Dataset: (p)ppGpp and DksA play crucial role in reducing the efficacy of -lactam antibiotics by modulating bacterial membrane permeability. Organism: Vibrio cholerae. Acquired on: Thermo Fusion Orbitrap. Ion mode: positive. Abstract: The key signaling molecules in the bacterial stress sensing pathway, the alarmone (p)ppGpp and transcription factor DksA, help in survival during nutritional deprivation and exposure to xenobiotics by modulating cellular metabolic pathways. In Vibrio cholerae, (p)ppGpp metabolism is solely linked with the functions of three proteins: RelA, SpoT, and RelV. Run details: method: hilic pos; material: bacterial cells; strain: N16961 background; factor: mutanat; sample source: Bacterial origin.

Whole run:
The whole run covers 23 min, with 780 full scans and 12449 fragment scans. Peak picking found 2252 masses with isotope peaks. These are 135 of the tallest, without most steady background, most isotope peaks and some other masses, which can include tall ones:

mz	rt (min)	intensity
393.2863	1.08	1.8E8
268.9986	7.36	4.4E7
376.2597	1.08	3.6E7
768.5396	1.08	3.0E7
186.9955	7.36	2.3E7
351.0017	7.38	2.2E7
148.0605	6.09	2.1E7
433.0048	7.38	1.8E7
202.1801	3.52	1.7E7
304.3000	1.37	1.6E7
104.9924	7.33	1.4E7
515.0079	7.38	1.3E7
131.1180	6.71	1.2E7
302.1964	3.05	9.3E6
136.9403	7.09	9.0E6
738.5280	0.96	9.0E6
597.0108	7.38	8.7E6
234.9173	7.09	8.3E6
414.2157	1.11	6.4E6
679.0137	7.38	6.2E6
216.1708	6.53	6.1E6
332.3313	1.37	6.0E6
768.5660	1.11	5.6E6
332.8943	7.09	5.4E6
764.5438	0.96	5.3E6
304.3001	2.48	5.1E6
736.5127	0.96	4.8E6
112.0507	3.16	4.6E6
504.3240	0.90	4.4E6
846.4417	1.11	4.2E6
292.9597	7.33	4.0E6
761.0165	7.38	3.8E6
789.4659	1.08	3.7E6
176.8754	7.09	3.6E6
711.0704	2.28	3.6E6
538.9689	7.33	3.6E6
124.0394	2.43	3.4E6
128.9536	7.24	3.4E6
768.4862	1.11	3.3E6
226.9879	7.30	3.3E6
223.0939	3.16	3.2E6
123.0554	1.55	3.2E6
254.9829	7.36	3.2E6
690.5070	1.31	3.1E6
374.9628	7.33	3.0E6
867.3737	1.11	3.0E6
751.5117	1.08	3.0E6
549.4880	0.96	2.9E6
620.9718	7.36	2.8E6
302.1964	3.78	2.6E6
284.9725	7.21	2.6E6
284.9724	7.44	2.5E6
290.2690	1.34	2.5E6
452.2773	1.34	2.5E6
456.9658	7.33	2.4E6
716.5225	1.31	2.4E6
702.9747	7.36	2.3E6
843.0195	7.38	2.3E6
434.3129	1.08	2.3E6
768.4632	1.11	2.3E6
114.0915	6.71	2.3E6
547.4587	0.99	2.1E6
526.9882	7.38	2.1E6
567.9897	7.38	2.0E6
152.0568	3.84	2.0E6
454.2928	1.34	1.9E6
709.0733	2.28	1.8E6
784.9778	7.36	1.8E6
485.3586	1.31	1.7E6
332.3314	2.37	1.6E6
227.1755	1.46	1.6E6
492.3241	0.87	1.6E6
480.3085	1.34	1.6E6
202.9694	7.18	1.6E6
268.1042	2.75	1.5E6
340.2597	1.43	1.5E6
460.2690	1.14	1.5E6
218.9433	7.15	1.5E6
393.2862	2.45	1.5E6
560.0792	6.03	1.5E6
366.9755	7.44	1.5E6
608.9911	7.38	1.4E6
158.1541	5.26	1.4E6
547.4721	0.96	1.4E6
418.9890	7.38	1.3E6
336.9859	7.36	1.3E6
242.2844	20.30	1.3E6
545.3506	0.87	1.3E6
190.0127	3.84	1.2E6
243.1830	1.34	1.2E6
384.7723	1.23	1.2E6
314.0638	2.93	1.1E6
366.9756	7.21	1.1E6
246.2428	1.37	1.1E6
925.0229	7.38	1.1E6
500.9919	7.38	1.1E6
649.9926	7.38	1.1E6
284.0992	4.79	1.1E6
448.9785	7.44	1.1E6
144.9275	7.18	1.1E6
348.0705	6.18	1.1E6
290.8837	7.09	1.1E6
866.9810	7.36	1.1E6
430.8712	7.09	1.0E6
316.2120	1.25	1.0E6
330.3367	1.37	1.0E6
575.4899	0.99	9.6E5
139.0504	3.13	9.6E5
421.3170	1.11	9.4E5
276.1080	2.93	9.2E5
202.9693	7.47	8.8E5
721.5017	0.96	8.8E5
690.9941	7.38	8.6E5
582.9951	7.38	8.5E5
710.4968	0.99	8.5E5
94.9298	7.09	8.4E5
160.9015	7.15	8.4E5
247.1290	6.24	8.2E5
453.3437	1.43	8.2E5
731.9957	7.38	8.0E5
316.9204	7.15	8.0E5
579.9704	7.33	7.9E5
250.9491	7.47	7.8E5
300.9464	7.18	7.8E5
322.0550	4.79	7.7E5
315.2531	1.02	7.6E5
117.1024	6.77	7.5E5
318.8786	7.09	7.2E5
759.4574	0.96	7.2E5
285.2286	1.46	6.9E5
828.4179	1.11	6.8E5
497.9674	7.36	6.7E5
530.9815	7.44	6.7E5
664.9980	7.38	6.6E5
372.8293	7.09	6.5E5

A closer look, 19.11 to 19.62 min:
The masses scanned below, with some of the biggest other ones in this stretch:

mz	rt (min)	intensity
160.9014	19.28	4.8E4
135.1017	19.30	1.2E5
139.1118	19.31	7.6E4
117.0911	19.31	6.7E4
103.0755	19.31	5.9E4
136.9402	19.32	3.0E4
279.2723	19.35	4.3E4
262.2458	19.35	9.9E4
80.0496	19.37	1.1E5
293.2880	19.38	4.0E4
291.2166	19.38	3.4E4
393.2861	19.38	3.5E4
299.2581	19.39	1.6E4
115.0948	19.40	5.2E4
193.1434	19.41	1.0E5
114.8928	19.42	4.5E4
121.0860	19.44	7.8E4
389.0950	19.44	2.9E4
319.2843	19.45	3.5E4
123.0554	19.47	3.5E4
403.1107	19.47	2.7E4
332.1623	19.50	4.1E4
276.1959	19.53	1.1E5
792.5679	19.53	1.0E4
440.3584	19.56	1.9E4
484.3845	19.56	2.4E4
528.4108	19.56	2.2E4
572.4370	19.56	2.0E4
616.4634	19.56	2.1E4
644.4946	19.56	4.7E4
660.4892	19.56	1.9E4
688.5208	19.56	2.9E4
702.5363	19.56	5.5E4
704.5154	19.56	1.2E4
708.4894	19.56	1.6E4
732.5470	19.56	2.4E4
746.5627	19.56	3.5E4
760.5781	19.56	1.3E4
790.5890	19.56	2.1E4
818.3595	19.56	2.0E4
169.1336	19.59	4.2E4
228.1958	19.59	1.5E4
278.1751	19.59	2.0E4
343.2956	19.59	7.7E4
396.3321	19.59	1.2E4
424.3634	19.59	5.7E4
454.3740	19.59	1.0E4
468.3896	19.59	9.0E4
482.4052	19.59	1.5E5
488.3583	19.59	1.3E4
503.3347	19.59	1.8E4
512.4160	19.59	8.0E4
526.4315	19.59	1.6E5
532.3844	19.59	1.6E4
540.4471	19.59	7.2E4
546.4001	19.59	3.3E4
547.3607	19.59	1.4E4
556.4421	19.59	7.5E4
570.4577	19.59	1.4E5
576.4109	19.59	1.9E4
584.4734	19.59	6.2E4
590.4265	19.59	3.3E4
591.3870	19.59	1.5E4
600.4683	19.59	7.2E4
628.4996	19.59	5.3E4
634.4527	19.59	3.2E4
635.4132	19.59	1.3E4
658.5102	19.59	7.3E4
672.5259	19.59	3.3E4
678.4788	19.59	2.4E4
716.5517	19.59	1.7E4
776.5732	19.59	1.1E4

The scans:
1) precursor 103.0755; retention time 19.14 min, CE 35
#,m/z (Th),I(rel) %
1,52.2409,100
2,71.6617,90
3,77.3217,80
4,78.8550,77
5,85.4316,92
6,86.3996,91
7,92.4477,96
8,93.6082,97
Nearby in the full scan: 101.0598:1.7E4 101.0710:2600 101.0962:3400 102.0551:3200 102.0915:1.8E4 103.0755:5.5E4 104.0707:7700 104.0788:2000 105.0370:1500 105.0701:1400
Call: The ion is C5H11O2+. A better scan would help confirm this. Some main peaks are unassigned, so the spectrum may be mixed.

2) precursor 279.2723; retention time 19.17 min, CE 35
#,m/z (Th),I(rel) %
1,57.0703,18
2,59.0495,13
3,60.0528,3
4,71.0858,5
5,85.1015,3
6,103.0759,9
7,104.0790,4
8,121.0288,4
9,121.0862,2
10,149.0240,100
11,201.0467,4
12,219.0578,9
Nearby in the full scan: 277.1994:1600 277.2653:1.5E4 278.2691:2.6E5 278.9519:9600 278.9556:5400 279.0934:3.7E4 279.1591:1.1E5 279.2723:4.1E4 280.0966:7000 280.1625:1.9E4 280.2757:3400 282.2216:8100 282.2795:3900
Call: The ion is C15H36NO3+. What was isolated is the M+1 isotope of that ion. The spectrum may be mixed.

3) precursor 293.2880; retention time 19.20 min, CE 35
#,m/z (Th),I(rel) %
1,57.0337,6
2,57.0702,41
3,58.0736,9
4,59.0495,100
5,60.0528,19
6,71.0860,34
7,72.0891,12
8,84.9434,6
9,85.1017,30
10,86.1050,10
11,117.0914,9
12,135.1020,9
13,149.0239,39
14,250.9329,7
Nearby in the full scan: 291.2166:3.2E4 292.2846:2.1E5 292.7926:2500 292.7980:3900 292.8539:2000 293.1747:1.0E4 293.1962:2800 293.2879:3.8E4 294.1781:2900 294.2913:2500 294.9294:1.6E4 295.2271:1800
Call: C16H38NO3+; most likely C16H34O3 as [M+NH4]+. No structure assigned. What was isolated is the M+1 isotope of that ion.

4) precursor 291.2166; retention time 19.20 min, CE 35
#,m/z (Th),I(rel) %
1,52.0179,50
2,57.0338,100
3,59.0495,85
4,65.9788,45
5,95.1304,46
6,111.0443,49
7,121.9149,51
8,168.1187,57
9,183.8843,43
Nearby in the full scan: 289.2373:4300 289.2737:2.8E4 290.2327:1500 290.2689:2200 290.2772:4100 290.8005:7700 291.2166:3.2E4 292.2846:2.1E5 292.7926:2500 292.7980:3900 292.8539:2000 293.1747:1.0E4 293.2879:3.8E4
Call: Ion formula probably C15H31O5+. Some main peaks are unassigned, so the spectrum may be mixed.

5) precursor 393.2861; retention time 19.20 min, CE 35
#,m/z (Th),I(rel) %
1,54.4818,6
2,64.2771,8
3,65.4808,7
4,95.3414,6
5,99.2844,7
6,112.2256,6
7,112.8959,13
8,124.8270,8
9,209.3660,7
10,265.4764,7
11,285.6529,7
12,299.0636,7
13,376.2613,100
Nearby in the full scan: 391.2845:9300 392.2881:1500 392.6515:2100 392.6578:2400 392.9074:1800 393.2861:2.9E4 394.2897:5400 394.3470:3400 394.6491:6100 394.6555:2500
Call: Losses from the precursor: NH3 to 376.2613. The ion is C21H37N4O3+.

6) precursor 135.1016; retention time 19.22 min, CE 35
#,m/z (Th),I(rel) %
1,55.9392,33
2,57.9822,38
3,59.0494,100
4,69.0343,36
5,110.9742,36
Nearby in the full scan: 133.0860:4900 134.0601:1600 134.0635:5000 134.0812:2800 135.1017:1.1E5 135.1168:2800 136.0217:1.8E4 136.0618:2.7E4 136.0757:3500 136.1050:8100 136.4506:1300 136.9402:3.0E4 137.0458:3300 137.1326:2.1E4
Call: C6H15O3+; most likely C6H14O3 as [M+H]+. No structure assigned.
Structure candidates for C6H14O3 [M+H]+, most likely first: 1,2,6-Hexanetriol, OCCCCC(O)CO (0.35); Diglyme, COCCOCCOC (0.19); 2-(1-methoxyethoxy)propan-1-ol, COC(C)OC(C)CO (0.05); none of these (0.41)

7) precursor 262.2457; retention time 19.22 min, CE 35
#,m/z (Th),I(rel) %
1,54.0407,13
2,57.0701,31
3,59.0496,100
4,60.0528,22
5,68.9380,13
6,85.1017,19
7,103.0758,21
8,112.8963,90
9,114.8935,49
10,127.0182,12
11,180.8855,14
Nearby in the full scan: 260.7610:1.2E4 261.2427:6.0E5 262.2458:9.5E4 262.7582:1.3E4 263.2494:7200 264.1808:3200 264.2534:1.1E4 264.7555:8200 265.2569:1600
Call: The ion is C15H33O3+. What was isolated is the M+1 isotope of that ion.

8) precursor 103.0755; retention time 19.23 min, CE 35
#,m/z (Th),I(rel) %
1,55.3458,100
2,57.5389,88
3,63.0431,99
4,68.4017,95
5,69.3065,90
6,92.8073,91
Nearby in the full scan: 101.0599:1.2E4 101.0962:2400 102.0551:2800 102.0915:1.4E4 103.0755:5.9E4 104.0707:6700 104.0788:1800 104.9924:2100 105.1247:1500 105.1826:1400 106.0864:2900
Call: The ion is C5H11O2+. A better scan would help confirm this. Some main peaks are unassigned, so the spectrum may be mixed.

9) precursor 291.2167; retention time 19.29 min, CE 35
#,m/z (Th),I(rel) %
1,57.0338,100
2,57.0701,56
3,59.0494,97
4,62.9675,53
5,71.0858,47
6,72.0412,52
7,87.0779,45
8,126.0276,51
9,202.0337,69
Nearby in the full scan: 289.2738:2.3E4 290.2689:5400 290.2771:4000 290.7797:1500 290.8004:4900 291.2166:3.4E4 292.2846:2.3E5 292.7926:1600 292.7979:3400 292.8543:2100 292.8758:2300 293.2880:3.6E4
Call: Ion formula probably C15H31O5+.

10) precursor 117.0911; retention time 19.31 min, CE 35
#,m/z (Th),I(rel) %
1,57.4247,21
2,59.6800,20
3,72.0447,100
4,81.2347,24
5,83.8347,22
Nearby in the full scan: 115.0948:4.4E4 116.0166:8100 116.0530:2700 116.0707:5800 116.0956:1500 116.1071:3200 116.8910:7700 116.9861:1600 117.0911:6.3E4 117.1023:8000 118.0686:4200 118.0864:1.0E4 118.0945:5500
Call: The ion is C6H13O2+. A better scan would help confirm this. Some main peaks are unassigned, so the spectrum may be mixed.

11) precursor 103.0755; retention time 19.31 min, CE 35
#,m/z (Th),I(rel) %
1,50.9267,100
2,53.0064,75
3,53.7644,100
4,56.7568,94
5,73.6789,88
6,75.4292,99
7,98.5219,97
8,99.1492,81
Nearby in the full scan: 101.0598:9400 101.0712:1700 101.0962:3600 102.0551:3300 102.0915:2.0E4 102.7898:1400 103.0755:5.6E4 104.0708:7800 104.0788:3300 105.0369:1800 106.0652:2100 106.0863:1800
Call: The ion is C5H11O2+. A better scan would help confirm this. Some main peaks are unassigned, so the spectrum may be mixed.

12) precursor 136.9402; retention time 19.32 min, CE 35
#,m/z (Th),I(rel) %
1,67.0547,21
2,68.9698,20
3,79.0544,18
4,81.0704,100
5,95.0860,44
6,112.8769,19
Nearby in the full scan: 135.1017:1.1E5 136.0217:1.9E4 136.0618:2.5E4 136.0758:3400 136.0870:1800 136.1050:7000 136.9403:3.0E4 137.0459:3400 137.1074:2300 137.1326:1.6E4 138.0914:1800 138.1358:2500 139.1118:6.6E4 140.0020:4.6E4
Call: No annotation.

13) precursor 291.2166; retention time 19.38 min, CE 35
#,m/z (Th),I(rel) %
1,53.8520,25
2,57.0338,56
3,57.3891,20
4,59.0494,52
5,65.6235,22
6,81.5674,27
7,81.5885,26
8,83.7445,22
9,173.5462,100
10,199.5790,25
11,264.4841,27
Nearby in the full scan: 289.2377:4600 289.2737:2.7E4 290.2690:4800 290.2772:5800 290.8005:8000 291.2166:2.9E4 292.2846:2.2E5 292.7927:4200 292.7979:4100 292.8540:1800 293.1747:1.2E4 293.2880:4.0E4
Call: The ion is C15H31O5+. A better scan would help confirm this. Some main peaks are unassigned, so the spectrum may be mixed.

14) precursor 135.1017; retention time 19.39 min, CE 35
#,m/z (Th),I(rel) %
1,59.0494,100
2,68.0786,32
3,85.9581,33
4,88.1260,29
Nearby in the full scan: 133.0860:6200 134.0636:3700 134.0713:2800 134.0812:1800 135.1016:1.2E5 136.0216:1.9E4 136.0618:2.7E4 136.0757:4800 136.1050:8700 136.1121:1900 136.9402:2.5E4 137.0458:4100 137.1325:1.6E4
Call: C6H15O3+; most likely C6H14O3 as [M+H]+. No structure assigned.
Structure candidates for C6H14O3 [M+H]+, most likely first: 1,2,6-Hexanetriol, OCCCCC(O)CO (0.38); Diglyme, COCCOCCOC (0.15); poly(propylene glycol) macromolecule, CC(O)COC(C)CO (0.09); none of these (0.38)

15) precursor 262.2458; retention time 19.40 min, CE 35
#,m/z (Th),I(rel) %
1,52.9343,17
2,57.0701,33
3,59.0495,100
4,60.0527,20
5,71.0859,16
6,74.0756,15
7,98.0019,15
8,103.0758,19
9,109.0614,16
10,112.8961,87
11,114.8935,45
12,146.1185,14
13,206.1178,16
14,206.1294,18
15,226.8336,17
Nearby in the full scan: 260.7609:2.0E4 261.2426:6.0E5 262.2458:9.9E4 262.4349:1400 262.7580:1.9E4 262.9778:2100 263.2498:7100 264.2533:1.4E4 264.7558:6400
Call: The ion is C15H33O3+. What was isolated is the M+1 isotope of that ion.

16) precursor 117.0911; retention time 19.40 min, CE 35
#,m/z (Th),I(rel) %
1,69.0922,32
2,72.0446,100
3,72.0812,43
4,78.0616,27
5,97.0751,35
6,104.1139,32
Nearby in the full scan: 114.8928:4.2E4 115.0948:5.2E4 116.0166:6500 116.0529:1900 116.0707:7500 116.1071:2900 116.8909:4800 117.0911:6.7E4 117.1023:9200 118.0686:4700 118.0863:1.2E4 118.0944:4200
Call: C6H13O2+; most likely C6H12O2 as [M+H]+. No structure assigned. Some main peaks are unassigned, so the spectrum may be mixed.

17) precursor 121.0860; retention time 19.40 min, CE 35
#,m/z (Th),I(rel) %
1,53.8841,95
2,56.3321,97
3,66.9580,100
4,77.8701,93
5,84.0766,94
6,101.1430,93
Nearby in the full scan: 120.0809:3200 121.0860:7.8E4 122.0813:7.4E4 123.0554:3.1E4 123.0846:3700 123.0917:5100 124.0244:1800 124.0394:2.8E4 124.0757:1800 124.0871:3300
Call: Ion formula probably C5H13O3+. Some main peaks are unassigned, so the spectrum may be mixed.

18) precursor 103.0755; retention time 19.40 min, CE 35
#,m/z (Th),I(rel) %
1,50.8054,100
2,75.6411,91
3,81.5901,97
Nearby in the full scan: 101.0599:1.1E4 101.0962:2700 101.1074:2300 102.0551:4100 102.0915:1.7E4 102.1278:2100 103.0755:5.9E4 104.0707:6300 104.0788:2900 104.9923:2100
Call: The ion is C5H11O2+. A better scan would help confirm this. Some main peaks are unassigned, so the spectrum may be mixed.

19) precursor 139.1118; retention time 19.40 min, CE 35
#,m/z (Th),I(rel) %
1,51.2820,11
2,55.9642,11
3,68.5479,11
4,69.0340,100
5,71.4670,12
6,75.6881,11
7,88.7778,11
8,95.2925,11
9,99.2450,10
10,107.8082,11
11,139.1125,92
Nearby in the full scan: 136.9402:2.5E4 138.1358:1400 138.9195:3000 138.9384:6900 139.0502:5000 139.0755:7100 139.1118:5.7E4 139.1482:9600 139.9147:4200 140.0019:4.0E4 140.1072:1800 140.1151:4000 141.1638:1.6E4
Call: The ion is C9H15O+. A better scan would help confirm this.
Structure candidates for C9H14O [M+H]+, most likely first: Isophorone, CC1=CC(=O)CC(C)(C)C1 (0.33); none of these (0.67)

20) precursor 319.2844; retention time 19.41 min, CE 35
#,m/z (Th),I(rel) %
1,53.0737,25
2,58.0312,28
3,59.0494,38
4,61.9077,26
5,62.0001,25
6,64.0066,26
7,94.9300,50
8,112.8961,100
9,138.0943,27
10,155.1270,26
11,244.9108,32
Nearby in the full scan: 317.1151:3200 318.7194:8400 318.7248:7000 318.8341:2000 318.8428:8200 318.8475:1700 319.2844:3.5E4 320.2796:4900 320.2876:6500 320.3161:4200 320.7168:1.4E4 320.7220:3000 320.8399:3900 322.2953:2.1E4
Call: Ion formula probably C18H39O4+. This ion alone may not settle the call. Some main peaks are unassigned, so the spectrum may be mixed.

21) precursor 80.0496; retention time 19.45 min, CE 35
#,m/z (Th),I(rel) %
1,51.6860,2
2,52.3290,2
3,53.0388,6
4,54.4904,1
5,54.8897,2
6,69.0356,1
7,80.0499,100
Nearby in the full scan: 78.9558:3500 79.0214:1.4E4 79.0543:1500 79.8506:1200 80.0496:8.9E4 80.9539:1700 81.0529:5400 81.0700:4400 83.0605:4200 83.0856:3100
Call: Losses from the precursor: HCN to 53.0388. The ion is C5H6N+. A better scan would help confirm this.

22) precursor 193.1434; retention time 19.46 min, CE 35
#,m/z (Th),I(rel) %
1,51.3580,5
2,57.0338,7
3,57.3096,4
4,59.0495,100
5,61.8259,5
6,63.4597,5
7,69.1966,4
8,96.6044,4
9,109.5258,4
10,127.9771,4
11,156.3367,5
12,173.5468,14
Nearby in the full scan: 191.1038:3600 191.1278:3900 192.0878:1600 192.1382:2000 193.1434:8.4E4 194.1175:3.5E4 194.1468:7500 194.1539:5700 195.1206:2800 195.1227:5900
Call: The ion is C9H21O4+.

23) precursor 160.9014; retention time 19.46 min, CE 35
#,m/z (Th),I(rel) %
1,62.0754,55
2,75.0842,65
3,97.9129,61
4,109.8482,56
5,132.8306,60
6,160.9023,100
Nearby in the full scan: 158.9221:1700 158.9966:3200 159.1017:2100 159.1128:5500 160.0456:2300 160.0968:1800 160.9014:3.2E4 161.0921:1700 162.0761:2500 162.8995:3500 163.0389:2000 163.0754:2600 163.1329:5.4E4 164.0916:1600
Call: Reads as inorganic or metal-containing ion. A better scan would help confirm this.

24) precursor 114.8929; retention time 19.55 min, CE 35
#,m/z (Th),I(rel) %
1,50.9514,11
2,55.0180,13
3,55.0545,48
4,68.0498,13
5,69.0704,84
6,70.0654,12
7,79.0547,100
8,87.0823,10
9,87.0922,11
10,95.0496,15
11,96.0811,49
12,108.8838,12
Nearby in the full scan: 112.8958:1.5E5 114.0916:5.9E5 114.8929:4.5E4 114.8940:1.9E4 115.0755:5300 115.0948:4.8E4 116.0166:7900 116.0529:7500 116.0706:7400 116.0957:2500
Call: Unknown. The spectrum may be mixed.

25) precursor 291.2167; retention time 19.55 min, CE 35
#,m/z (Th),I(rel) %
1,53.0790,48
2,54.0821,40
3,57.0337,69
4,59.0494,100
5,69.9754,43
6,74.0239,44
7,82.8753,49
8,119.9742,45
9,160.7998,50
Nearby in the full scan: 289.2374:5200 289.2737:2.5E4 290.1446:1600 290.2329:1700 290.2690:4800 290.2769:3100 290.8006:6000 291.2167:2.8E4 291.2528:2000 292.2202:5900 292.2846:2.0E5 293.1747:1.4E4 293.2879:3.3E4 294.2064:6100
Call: Ion formula probably C15H31O5+. Some main peaks are unassigned, so the spectrum may be mixed.

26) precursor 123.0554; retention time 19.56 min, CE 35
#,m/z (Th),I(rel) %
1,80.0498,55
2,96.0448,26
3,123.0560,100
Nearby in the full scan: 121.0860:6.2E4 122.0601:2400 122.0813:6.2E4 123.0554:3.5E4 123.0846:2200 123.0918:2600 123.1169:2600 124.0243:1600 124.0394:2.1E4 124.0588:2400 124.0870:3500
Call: Losses from the precursor: HCN to 96.0448, HNCO to 80.0498. Tentatively Nicotinamide, NC(=O)c1cccnc1 or a related isomer (C6H6N2O, [M+H]+). Class: Pyridines and derivatives.
Structure candidates for C6H6N2O [M+H]+, most likely first: Nicotinamide, NC(=O)c1cccnc1 (0.44); Isonicotinamide, NC(=O)c1ccncc1 (0.08); none of these (0.48)

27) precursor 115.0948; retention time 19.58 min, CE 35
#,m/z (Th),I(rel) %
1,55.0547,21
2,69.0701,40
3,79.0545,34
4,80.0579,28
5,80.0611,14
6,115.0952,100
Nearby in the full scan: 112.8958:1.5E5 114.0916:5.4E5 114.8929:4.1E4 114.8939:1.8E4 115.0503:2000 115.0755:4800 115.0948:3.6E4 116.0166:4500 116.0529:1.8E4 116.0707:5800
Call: Losses from the precursor: H2O + NH3 to 80.0579. The ion is C6H12NO+. What was isolated is the M+1 isotope of that ion. The spectrum may be mixed.

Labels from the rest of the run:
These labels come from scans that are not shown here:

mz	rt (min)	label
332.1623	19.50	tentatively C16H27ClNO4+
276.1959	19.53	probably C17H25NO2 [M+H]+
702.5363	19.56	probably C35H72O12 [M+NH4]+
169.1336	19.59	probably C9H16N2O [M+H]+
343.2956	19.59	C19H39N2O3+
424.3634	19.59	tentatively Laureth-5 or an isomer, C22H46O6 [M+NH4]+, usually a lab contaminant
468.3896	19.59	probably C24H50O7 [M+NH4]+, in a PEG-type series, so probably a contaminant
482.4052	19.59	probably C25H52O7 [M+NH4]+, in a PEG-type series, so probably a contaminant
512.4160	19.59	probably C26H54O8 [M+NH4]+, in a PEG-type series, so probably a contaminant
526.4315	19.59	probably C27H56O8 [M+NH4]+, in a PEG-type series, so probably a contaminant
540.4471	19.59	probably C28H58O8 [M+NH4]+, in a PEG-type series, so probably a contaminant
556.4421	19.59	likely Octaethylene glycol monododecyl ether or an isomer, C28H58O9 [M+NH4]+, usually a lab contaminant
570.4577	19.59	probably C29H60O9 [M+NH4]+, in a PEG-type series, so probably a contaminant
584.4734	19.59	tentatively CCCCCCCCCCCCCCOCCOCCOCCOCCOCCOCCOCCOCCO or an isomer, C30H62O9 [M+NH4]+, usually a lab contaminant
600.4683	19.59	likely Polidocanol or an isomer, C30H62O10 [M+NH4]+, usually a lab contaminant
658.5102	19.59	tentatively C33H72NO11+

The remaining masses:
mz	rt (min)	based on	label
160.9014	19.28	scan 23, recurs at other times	probably an inorganic or metal-containing ion (perhaps background, or a peak's tail)
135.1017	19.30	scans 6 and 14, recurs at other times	probably C6H14O3 [M+H]+ (perhaps background, or a peak's tail)
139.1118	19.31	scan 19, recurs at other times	probably C9H15O+ (perhaps background, or a peak's tail)
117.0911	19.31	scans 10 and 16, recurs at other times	probably C6H12O2 [M+H]+ (the spectrum may be mixed) (perhaps background, or a peak's tail)
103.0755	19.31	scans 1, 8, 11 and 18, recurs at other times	probably C5H11O2+ (the spectrum may be mixed) (perhaps background, or a peak's tail)
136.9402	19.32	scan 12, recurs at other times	unlabelled (perhaps background, or a peak's tail)
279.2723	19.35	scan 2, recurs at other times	perhaps an isotope peak of C15H36NO3+ (perhaps background, or a peak's tail)
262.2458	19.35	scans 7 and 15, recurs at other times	perhaps an isotope peak of C15H33O3+ (perhaps background, or a peak's tail)
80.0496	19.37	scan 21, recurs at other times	probably C5H6N+ (perhaps background, or a peak's tail)
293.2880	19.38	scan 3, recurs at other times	perhaps an isotope peak of C16H38NO3+ (perhaps background, or a peak's tail)
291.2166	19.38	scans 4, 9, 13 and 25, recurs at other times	tentatively C15H31O5+ (the spectrum may be mixed) (perhaps background, or a peak's tail)
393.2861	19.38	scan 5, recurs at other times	C21H37N4O3+ (perhaps background, or a peak's tail)
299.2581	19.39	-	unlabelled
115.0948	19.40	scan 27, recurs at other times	perhaps an isotope peak of C6H12NO+ (perhaps background, or a peak's tail)
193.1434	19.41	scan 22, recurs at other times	C9H21O4+ (perhaps background, or a peak's tail)
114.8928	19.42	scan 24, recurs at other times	unlabelled (perhaps background, or a peak's tail)
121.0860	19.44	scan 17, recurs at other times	tentatively C5H13O3+ (the spectrum may be mixed) (perhaps background, or a peak's tail)
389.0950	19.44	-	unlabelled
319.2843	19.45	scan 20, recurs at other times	tentatively C18H39O4+ (the spectrum may be mixed) (perhaps background, or a peak's tail)
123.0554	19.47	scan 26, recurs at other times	tentatively Nicotinamide or an isomer, C6H6N2O [M+H]+ (perhaps background, or a peak's tail)
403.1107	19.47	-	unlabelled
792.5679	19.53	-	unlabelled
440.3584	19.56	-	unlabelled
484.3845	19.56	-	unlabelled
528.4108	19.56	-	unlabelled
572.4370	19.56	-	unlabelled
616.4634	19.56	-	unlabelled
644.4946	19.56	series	likely an ethoxylated polymer, in a series with steps of C2H4O
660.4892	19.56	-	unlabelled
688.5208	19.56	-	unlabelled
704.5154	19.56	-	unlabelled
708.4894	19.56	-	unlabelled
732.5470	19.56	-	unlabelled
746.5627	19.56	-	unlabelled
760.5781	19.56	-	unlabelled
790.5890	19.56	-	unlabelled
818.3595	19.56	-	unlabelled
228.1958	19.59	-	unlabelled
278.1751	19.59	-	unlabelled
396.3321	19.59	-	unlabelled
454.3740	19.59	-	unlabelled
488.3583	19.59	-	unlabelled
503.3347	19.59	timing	probably [M+K]+ of the molecule that gives 482.4052 (C25H52O7), in a PEG-type series, so probably a contaminant
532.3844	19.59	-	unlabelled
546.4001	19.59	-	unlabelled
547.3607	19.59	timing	probably [M+K]+ of the molecule that gives 526.4315 (C27H56O8), in a PEG-type series, so probably a contaminant
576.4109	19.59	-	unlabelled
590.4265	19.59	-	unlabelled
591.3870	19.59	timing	probably [M+K]+ of the molecule that gives 570.4577 (C29H60O9), in a PEG-type series, so probably a contaminant
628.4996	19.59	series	likely an ethoxylated polymer, in a series with steps of C2H4O
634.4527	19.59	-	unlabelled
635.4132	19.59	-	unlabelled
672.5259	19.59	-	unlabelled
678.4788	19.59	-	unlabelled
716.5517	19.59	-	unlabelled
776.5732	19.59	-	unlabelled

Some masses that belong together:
- At 19.59 min, 2 masses probably come from one molecule, C27H56O8, in a PEG-type series, so probably a contaminant: 526.4315 [M+NH4]+ and 547.3607 [M+K]+.
- At 19.59 min, 2 masses probably come from one molecule, C25H52O7, in a PEG-type series, so probably a contaminant: 482.4052 [M+NH4]+ and 503.3347 [M+K]+.
- At 19.59 min, 2 masses probably come from one molecule, C29H60O9, in a PEG-type series, so probably a contaminant: 570.4577 [M+NH4]+ and 591.3870 [M+K]+.